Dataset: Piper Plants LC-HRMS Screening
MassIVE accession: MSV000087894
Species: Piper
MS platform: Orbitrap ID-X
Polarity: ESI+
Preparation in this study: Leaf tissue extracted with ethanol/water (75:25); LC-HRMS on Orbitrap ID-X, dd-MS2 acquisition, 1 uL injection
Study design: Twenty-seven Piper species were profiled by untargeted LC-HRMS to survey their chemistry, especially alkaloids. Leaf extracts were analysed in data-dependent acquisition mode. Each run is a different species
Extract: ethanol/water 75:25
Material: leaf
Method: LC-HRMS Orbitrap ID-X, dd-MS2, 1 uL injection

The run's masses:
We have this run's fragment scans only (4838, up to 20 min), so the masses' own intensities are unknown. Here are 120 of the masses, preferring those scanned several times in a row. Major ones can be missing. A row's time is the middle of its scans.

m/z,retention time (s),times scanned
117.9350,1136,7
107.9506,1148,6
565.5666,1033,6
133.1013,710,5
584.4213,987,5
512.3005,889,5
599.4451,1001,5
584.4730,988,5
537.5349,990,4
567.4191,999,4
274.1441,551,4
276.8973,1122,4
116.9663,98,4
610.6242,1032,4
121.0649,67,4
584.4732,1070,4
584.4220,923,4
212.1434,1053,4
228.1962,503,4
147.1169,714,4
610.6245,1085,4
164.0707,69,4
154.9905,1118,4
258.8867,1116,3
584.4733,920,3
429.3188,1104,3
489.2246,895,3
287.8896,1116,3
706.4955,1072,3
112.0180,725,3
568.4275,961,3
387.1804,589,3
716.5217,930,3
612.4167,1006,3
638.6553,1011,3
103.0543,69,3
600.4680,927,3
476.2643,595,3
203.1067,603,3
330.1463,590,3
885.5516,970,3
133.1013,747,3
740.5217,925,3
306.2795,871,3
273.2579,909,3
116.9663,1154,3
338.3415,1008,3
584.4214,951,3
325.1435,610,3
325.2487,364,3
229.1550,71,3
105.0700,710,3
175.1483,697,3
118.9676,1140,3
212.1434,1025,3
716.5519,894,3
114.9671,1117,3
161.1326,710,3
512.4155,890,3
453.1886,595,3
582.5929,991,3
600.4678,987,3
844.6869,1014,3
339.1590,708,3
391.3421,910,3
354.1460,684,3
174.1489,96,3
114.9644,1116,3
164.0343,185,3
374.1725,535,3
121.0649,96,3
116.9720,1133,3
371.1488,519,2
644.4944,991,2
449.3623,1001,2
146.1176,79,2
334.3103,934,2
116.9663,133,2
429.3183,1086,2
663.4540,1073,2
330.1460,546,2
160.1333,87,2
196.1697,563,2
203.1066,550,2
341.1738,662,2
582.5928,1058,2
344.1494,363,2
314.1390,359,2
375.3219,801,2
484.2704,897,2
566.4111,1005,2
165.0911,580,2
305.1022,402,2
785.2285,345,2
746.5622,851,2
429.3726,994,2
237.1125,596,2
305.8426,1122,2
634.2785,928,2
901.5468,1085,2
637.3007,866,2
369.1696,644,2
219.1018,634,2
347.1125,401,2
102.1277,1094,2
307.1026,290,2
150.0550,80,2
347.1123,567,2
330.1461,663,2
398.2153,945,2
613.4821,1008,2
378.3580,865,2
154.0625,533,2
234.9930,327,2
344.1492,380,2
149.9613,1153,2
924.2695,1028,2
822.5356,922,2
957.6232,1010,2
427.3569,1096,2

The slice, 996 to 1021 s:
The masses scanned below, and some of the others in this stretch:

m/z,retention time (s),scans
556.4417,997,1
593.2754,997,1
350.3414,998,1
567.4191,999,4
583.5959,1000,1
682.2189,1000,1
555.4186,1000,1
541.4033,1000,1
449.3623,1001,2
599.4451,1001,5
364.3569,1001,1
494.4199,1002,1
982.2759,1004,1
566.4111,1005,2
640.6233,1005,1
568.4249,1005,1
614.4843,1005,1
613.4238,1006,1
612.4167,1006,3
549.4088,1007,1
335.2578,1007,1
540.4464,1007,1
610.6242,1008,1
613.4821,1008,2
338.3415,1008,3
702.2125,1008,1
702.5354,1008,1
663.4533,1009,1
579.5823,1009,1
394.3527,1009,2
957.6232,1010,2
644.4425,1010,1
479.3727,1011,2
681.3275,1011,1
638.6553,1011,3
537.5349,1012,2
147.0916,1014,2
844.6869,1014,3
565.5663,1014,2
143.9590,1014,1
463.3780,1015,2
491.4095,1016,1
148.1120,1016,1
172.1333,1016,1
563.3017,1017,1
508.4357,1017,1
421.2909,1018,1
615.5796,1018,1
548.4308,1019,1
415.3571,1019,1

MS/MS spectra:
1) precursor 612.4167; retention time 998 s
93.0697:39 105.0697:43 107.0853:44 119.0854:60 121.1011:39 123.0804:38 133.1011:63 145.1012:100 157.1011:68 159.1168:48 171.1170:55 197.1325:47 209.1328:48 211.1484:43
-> Formula candidates: C39H54N3O3+ 0.20. Fragments with one fitting formula: 171.1170 C13H15+, 159.1168 C12H15+, 157.1011 C12H13+, 145.1012 C11H13+, 133.1011 C10H13+, 123.0804 C8H11O+, 121.1011 C9H13+, 119.0854 C9H11+, 107.0853 C8H11+, 105.0697 C8H9+, 93.0697 C7H9+.

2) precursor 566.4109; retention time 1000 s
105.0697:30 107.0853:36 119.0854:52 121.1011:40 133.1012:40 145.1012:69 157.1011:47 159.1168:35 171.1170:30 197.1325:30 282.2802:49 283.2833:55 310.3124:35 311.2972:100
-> Fragments with one fitting formula: 171.1170 C13H15+, 159.1168 C12H15+, 157.1011 C12H13+, 145.1012 C11H13+, 133.1012 C10H13+, 121.1011 C9H13+, 119.0854 C9H11+, 107.0853 C8H11+, 105.0697 C8H9+.

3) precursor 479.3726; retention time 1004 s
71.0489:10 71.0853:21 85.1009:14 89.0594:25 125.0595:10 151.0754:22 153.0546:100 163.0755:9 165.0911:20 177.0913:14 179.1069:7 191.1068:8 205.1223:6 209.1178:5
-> Fragments with one fitting formula: 165.0911 C10H13O2+, 153.0546 C8H9O3+, 151.0754 C9H11O2+, 125.0595 C7H9O2+, 89.0594 C4H9O2+, 85.1009 C6H13+, 71.0853 C5H11+, 71.0489 C4H7O+.

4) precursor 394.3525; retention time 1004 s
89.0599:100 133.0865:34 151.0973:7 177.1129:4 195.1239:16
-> Fragments with one fitting formula: 151.0973 C7H11N4+, 89.0599 C4H9O2+.

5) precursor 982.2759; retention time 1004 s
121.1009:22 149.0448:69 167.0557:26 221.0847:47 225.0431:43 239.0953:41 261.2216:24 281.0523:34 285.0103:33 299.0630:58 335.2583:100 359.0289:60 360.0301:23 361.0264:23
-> Fragments with one fitting formula: 167.0557 C6H7N4O2+, 121.1009 C9H13+.

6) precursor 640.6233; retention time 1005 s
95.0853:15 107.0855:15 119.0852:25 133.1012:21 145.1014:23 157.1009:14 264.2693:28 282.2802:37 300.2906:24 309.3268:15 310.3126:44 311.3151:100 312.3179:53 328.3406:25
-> The ion is C40H82NO4+. This scan alone may not settle the call.

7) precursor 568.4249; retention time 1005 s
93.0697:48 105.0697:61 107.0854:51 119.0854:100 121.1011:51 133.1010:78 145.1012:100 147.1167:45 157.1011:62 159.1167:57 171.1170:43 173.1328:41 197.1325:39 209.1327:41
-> Ion formula probably C40H55O2+. The selected precursor is its M+1 isotope peak. Confidence 0.82.

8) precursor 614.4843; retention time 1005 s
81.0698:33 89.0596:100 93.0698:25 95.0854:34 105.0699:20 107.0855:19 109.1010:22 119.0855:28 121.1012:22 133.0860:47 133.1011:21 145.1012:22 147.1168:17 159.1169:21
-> Ion formula probably C39H65O5+.

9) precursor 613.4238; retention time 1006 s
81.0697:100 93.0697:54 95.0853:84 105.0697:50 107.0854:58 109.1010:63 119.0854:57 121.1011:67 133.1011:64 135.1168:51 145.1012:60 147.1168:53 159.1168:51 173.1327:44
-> Ion formula probably C41H57O4+. Confidence 0.72.
Annotated peaks:
81.0697: C6H9+
93.0697: C7H9+
95.0853: C7H11+
105.0697: C8H9+
107.0854: C8H11+
109.1010: C8H13+
119.0854: C9H11+
121.1011: C9H13+
133.1011: C10H13+
135.1168: C10H15+
145.1012: C11H13+
147.1168: C11H15+
159.1168: C12H15+
173.1327: C13H17+

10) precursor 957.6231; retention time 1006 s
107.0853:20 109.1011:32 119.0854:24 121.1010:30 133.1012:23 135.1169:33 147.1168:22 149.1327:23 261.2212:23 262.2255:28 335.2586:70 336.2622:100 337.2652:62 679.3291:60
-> Fragments with one fitting formula: 149.1327 C11H17+, 147.1168 C11H15+, 135.1169 C10H15+, 133.1012 C10H13+, 121.1010 C9H13+, 119.0854 C9H11+, 109.1011 C8H13+, 107.0853 C8H11+.

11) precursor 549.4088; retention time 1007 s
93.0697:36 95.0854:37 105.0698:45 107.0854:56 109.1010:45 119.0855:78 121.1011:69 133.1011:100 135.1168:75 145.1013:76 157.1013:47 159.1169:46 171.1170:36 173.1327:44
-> Ion formula probably C40H53O+. Confidence 0.66.
Annotated peaks:
93.0697: C7H9+
95.0854: C7H11+
105.0698: C8H9+
107.0854: C8H11+
109.1010: C8H13+
119.0855: C9H11+
121.1011: C9H13+
133.1011: C10H13+
135.1168: C10H15+
145.1013: C11H13+
157.1013: C12H13+
159.1169: C12H15+
171.1170: C13H15+
173.1327: C13H17+

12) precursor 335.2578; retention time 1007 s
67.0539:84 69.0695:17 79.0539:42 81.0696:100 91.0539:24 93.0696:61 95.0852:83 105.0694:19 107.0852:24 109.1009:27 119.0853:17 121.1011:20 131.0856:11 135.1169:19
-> The ion is C21H35O3+. Confidence 1.00.
Annotated peaks:
67.0539: C5H7+
69.0695: C5H9+
79.0539: C6H7+
81.0696: C6H9+
91.0539: C7H7+
93.0696: C7H9+
95.0852: C7H11+
105.0694: C8H9+
107.0852: C8H11+
109.1009: C8H13+
119.0853: C9H11+
121.1011: C9H13+
131.0856: C10H11+
135.1169: C10H15+

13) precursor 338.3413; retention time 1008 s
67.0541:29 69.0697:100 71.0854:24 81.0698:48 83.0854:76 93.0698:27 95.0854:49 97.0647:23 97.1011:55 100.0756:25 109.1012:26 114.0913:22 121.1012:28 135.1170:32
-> Likely formula C22H43NO ([M+H]+, ion C22H44NO+). Confidence 0.93. Likely class: Fatty Acyls.
Annotated peaks:
67.0541: C5H7+
69.0697: C5H9+
71.0854: C5H11+
81.0698: C6H9+
83.0854: C6H11+
93.0698: C7H9+
95.0854: C7H11+
97.0647: C6H9O+
97.1011: C7H13+
100.0756: C5H10NO+
109.1012: C8H13+
114.0913: C6H12NO+
121.1012: C9H13+
135.1170: C10H15+

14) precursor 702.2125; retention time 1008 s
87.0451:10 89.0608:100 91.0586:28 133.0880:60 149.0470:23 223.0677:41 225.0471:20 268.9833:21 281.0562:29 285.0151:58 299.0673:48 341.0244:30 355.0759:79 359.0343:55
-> Reads as siloxane background ion. This scan alone may not settle the call. Confidence 0.93.

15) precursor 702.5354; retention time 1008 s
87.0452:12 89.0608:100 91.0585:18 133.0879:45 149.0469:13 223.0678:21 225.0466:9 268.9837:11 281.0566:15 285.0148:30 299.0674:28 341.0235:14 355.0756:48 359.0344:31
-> Ion formula probably C35H76NO12+. This scan alone may not settle the call.

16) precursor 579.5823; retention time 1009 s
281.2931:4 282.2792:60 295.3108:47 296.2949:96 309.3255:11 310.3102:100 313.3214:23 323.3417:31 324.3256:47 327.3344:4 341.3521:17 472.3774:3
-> Likely formula C37H74N2O2 ([M+H]+, ion C37H75N2O2+). Confidence 0.96. Likely class: Fatty Acyls.
Annotated peaks:
282.2792: C18H36NO+
295.3108: C19H39N2+
296.2949: C19H38NO+
309.3255: C20H41N2+
310.3102: C20H40NO+
313.3214: C19H41N2O+
323.3417: C21H43N2+
324.3256: C21H42NO+
341.3521: C21H45N2O+

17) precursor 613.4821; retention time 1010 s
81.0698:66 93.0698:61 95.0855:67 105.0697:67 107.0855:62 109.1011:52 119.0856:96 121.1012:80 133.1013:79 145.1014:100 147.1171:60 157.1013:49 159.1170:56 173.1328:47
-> Likely formula C39H64O5 ([M+H]+, ion C39H65O5+). Confidence 0.88. Likely class: Glycerolipids. This scan alone may not settle the call.
Annotated peaks:
81.0698: C6H9+
93.0698: C7H9+
95.0855: C7H11+
105.0697: C8H9+
107.0855: C8H11+
109.1011: C8H13+
119.0856: C9H11+
121.1012: C9H13+
133.1013: C10H13+
145.1014: C11H13+
147.1171: C11H15+
157.1013: C12H13+
159.1170: C12H15+
173.1328: C13H17+

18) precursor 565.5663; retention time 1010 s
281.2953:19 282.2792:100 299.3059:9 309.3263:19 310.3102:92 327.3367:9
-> Likely N-[2-(hexadecanoylamino)ethyl]octadecanamide, CCCCCCCCCCCCCCCCCC(=O)NCCNC(=O)CCCCCCCCCCCCCCC or a close isomer (C36H72N2O2, [M+H]+). Confidence 0.73. Likely class: Fatty Acyls.
Annotated peaks:
281.2953: C18H37N2+
282.2792: C18H36NO+
299.3059: C18H39N2O+
309.3263: C20H41N2+
310.3102: C20H40NO+
327.3367: C20H43N2O+

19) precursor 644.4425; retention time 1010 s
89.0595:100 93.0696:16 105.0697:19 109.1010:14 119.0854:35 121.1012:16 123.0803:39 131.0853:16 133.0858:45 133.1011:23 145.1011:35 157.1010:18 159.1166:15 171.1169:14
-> Fragments with one fitting formula: 171.1169 C13H15+, 159.1166 C12H15+, 157.1010 C12H13+, 145.1011 C11H13+, 133.1011 C10H13+, 133.0858 C6H13O3+, 131.0853 C10H11+, 123.0803 C8H11O+, 121.1012 C9H13+, 119.0854 C9H11+, 109.1010 C8H13+, 105.0697 C8H9+, 93.0696 C7H9+, 89.0595 C4H9O2+.

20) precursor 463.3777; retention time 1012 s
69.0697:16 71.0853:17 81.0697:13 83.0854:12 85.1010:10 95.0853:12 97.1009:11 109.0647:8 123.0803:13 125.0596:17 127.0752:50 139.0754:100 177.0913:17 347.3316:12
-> Likely formula C29H50O4 ([M+H]+, ion C29H51O4+). Confidence 0.86.
Annotated peaks:
69.0697: C5H9+
71.0853: C5H11+
81.0697: C6H9+
83.0854: C6H11+
85.1010: C6H13+
95.0853: C7H11+
97.1009: C7H13+
109.0647: C7H9O+
123.0803: C8H11O+
125.0596: C7H9O2+
127.0752: C7H11O2+
139.0754: C8H11O2+
177.0913: C11H13O2+
Ranked candidates for C29H50O4 [M+H]+:
Alpha-Tocospiro A, CC(=O)C1(O)C(C)=C(C)C(=O)C12CCC(C)(CCCC(C)CCCC(C)CCCC(C)C)O2 15%
CC(=O)C12OC(C)(CCCC(C)CCCC(C)CCCC(C)C)CCC1(O)C(=O)C(C)=C2C 9%
CC1=C(CCC(C)(O)CCCC(C)CCCC(C)CCCC(C)C)C(=O)C2(C)OC2(C)C1=O 5%
CC1=C(C)C(=O)C2(C)OC(C)(CCCC(C)CCCC(C)CCCC(C)C)CCC2(O)C1=O 4%
CC1=C(C)C(=O)C2(CCC(C)(O)CCCC(C)CCCC(C)CCCC(C)C)OC2(C)C1=O 4%
other 63%

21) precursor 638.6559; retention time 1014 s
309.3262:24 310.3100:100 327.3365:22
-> Formula candidates: C40H84N3O2+ 0.43.

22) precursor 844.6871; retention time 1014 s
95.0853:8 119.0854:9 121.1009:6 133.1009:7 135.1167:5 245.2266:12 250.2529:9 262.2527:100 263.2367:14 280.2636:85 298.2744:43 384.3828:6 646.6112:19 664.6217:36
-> Likely formula C48H93NO10 ([M+H]+, ion C48H94NO10+). Confidence 0.92.
Annotated peaks:
95.0853: C7H11+
119.0854: C9H11+
121.1009: C9H13+
133.1009: C10H13+
135.1167: C10H15+
245.2266: C18H29+
250.2529: C17H32N+
262.2527: C18H32N+
263.2367: C18H31O+
280.2636: C18H34NO+
298.2744: C18H36NO2+
384.3828: C24H50NO2+
646.6112: C42H80NO3+
664.6217: C42H82NO4+

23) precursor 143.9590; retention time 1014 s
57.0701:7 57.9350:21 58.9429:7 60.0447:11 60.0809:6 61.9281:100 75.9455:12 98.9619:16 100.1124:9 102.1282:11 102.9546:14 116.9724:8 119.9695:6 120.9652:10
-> Reads as inorganic or metal-containing ion. Confidence 0.80.

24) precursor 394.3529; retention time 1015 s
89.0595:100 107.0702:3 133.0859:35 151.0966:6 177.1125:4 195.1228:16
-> Likely formula C21H44O5 ([M+NH4]+, ion C21H48NO5+). Confidence 0.97. Likely class: Organooxygen compounds.
Annotated peaks:
151.0966: C6H15O4+
195.1228: C8H19O5+
Ranked candidates for C21H44O5 [M+NH4]+:
2-[2-[2-(2-tridecoxyethoxy)ethoxy]ethoxy]ethanol, CCCCCCCCCCCCCOCCOCCOCCOCCO 13%
2-[2-[2-(2-tridecan-7-yloxyethoxy)ethoxy]ethoxy]ethanol, CCCCCCC(CCCCCC)OCCOCCOCCOCCO 6%
CCCCCCCCCCCC(C)OCCOCCOCCOCCO (in silico) 4%
other 77%

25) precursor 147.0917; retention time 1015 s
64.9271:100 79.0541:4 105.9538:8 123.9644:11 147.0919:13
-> Ion formula probably C9H11N2+. The call may need more than this one scan. Some main peaks are unassigned, so the spectrum may be mixed.

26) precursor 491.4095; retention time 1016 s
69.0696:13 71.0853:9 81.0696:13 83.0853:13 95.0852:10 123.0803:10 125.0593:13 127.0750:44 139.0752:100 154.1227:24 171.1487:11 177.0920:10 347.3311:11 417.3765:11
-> The ion is C31H55O4+. Confidence 0.96.
Annotated peaks:
69.0696: C5H9+
71.0853: C5H11+
81.0696: C6H9+
83.0853: C6H11+
95.0852: C7H11+
123.0803: C8H11O+
125.0593: C7H9O2+
127.0750: C7H11O2+
139.0752: C8H11O2+
347.3311: C24H43O+

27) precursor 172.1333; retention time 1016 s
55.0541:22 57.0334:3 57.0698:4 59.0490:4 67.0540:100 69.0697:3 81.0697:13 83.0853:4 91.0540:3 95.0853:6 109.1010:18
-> The ion is C9H18NO2+. Confidence 0.99.
Annotated peaks:
55.0541: C4H7+
59.0490: C3H7O+
67.0540: C5H7+
81.0697: C6H9+ loss of C3H9NO2
95.0853: C7H11+ loss of C2H7NO2
109.1010: C8H13+ loss of CH5NO2

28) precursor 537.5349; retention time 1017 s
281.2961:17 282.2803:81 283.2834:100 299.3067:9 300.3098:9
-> Ion formula probably C34H69N2O2+. This scan alone may not settle the call. Some main peaks are unassigned, so the spectrum may be mixed.

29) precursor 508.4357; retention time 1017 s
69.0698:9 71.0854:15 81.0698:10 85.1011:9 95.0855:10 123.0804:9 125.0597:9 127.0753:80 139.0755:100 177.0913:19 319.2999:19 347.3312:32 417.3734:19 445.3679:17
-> Ion formula probably C31H58NO4+. Confidence 0.74.
Annotated peaks:
69.0698: C5H9+
71.0854: C5H11+
81.0698: C6H9+
85.1011: C6H13+
95.0855: C7H11+
123.0804: C8H11O+
125.0597: C7H9O2+
127.0753: C7H11O2+
139.0755: C8H11O2+
177.0913: C11H13O2+
319.2999: C22H39O+
347.3312: C24H43O+
417.3734: C28H49O2+ loss of C3H9NO2
445.3679: C29H49O3+

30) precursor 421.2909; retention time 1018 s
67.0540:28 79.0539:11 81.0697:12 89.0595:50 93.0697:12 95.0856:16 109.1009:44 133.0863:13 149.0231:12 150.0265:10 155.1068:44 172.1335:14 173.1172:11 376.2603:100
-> Fragments with one fitting formula: 173.1172 C9H17O3+, 172.1335 C9H18NO2+, 155.1068 C9H15O2+, 133.0863 C6H13O3+, 109.1009 C8H13+, 95.0856 C7H11+, 93.0697 C7H9+, 89.0595 C4H9O2+, 81.0697 C6H9+, 79.0539 C6H7+, 67.0540 C5H7+.

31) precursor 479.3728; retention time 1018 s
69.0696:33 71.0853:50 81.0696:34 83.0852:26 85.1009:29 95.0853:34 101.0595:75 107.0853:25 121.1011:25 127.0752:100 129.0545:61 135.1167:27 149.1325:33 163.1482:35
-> Ion formula probably C29H51O5+. Confidence 0.77.
Annotated peaks:
69.0696: C5H9+
71.0853: C5H11+
81.0696: C6H9+
83.0852: C6H11+
85.1009: C6H13+
95.0853: C7H11+
101.0595: C5H9O2+
107.0853: C8H11+
121.1011: C9H13+
127.0752: C7H11O2+
129.0545: C6H9O3+
135.1167: C10H15+
149.1325: C11H17+
163.1482: C12H19+

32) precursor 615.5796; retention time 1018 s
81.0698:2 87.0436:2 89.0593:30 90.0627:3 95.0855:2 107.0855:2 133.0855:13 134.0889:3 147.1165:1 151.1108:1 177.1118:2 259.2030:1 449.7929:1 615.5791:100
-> [M+Na]+ of C38H76N2O2; a weak lead is CCCCCCCCCCCCCCCCCC(=O)NCCNC(=O)CCCCCCCCCCCCCCCCC or something close to it. Another ion of the same compound would help confirm this. Confidence 0.65.
Annotated peaks:
81.0698: C6H9+
87.0436: C4H7O2+
95.0855: C7H11+
107.0855: C8H11+
147.1165: C11H15+
259.2030: C16H28NaO+
615.5791: precursor

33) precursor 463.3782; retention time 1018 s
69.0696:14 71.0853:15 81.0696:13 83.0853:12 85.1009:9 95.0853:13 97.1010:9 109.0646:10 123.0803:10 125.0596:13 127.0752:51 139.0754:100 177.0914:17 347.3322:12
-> Likely formula C29H50O4 ([M+H]+, ion C29H51O4+). Confidence 0.86.
Annotated peaks:
69.0696: C5H9+
71.0853: C5H11+
81.0696: C6H9+
83.0853: C6H11+
85.1009: C6H13+
95.0853: C7H11+
97.1010: C7H13+
109.0646: C7H9O+
123.0803: C8H11O+
125.0596: C7H9O2+
127.0752: C7H11O2+
139.0754: C8H11O2+
177.0914: C11H13O2+
Ranked candidates for C29H50O4 [M+H]+:
Alpha-Tocospiro A, CC(=O)C1(O)C(C)=C(C)C(=O)C12CCC(C)(CCCC(C)CCCC(C)CCCC(C)C)O2 15%
CC(=O)C12OC(C)(CCCC(C)CCCC(C)CCCC(C)C)CCC1(O)C(=O)C(C)=C2C 9%
CC1=C(CCC(C)(O)CCCC(C)CCCC(C)CCCC(C)C)C(=O)C2(C)OC2(C)C1=O 5%
CC1=C(C)C(=O)C2(C)OC(C)(CCCC(C)CCCC(C)CCCC(C)C)CCC2(O)C1=O 4%
CC1=C(C)C(=O)C2(CCC(C)(O)CCCC(C)CCCC(C)CCCC(C)C)OC2(C)C1=O 4%
other 63%

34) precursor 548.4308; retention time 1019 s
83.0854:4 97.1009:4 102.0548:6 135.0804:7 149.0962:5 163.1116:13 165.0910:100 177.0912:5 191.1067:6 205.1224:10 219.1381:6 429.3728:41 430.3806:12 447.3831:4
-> The ion is C33H58NO5+. Confidence 1.00. Likely class: Prenol lipids.
Annotated peaks:
97.1009: C7H13+
135.0804: C9H11O+
149.0962: C10H13O+
163.1116: C11H15O+
165.0910: C10H13O2+
177.0912: C11H13O2+
191.1067: C12H15O2+
205.1224: C13H17O2+
219.1381: C14H19O2+
429.3728: C29H49O2+
430.3806: C29H50O2+•
447.3831: C29H51O3+

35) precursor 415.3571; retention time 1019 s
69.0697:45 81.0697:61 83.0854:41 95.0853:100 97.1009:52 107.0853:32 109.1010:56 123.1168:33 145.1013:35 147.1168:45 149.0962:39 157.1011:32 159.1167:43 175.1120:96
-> Likely formula C28H46O2 ([M+H]+, ion C28H47O2+). Confidence 0.82. Likely class: Steroids and steroid derivatives.
Annotated peaks:
69.0697: C5H9+
81.0697: C6H9+
83.0854: C6H11+
95.0853: C7H11+
97.1009: C7H13+
107.0853: C8H11+
109.1010: C8H13+
123.1168: C9H15+
145.1013: C11H13+
147.1168: C11H15+
149.0962: C10H13O+
157.1011: C12H13+
159.1167: C12H15+
175.1120: C12H15O+
Ranked candidates for C28H46O2 [M+H]+:
7-Ketocampesterol, CC(C)C(C)CCC(C)C1CCC2C3C(=O)C=C4CC(O)CCC4(C)C3CCC12C 12%
CC(C)C(C)CCC(C)C1CCC2C3C(C=O)=C4CC(O)CCC4(C)C3CCC12C 10%
5a-Campestan-3,6-dion, CC(C)C(C)CCC(C)C1CCC2C3CC(=O)C4CC(=O)CCC4(C)C3CCC12C 4%
CCC(CCCC1CCC2C3C(=O)C=C4CC(O)CCC4(C)C3CCC12C)C(C)C 4%
CC(CCCC(C)(C)C)C1CCC2C3C(=O)C=C4CC(O)CCC4(C)C3CCC12C 3%
other 67%

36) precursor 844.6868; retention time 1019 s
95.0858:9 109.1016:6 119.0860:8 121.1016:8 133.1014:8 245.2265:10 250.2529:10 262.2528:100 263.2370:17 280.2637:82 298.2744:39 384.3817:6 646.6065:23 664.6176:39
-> Likely formula C48H93NO10 ([M+H]+, ion C48H94NO10+). Confidence 0.92.
Annotated peaks:
95.0858: C7H11+
109.1016: C8H13+
119.0860: C9H11+
121.1016: C9H13+
133.1014: C10H13+
245.2265: C18H29+
250.2529: C17H32N+
262.2528: C18H32N+
263.2370: C18H31O+
280.2637: C18H34NO+
298.2744: C18H36NO2+
384.3817: C24H50NO2+

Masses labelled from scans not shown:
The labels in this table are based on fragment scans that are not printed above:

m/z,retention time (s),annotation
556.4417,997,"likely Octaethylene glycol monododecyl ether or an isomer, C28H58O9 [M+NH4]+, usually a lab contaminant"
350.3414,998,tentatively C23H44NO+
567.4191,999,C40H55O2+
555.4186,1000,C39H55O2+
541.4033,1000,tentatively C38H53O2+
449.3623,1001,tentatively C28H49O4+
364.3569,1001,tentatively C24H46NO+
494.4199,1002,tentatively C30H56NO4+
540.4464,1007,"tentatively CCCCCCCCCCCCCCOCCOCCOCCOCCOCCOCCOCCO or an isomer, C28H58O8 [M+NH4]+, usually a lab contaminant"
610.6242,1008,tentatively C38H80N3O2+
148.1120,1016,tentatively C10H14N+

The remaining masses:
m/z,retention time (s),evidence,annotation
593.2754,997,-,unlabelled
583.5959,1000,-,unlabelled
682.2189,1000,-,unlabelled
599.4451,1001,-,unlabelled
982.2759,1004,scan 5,unlabelled
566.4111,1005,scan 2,unlabelled
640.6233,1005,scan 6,probably C40H82NO4+
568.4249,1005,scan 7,perhaps an isotope peak of C40H55O2+
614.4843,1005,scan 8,perhaps an isotope peak of C39H65O5+
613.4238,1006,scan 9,tentatively C41H57O4+
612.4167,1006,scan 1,unlabelled
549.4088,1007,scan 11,tentatively C40H53O+
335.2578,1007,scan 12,C21H35O3+
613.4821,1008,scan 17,probably C39H64O5 [M+H]+
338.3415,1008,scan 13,probably C22H43NO [M+H]+
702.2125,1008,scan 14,probably a siloxane background ion
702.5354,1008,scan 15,tentatively C35H76NO12+
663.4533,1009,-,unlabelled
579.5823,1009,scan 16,probably C37H74N2O2 [M+H]+
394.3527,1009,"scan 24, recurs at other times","probably C21H44O5 [M+NH4]+ (perhaps background, or a peak's tail)"
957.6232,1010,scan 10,unlabelled
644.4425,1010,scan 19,unlabelled
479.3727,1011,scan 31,tentatively C29H51O5+
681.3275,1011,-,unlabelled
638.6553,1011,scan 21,unlabelled
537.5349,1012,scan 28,tentatively C34H69N2O2+ (the spectrum may be mixed)
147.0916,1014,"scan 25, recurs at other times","tentatively C9H11N2+ (the spectrum may be mixed) (perhaps background, or a peak's tail)"
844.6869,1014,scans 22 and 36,probably C48H93NO10 [M+H]+
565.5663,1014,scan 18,"likely N-[2-(hexadecanoylamino)ethyl]octadecanamide or an isomer, C36H72N2O2 [M+H]+, usually a lab contaminant"
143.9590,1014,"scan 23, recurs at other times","probably an inorganic or metal-containing ion (perhaps background, or a peak's tail)"
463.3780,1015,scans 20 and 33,probably C29H50O4 [M+H]+
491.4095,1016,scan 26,C31H55O4+
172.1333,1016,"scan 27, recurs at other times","C9H18NO2+ (perhaps background, or a peak's tail)"
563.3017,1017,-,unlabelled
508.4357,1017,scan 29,tentatively C31H58NO4+
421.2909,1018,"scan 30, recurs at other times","unlabelled (perhaps background, or a peak's tail)"
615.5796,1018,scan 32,"tentatively CCCCCCCCCCCCCCCCCC(=O)NCCNC(=O)CCCCCCCCCCCCCCCCC or an isomer, C38H76N2O2 [M+Na]+, usually a lab contaminant"
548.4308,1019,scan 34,C33H58NO5+
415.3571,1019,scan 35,probably C28H46O2 [M+H]+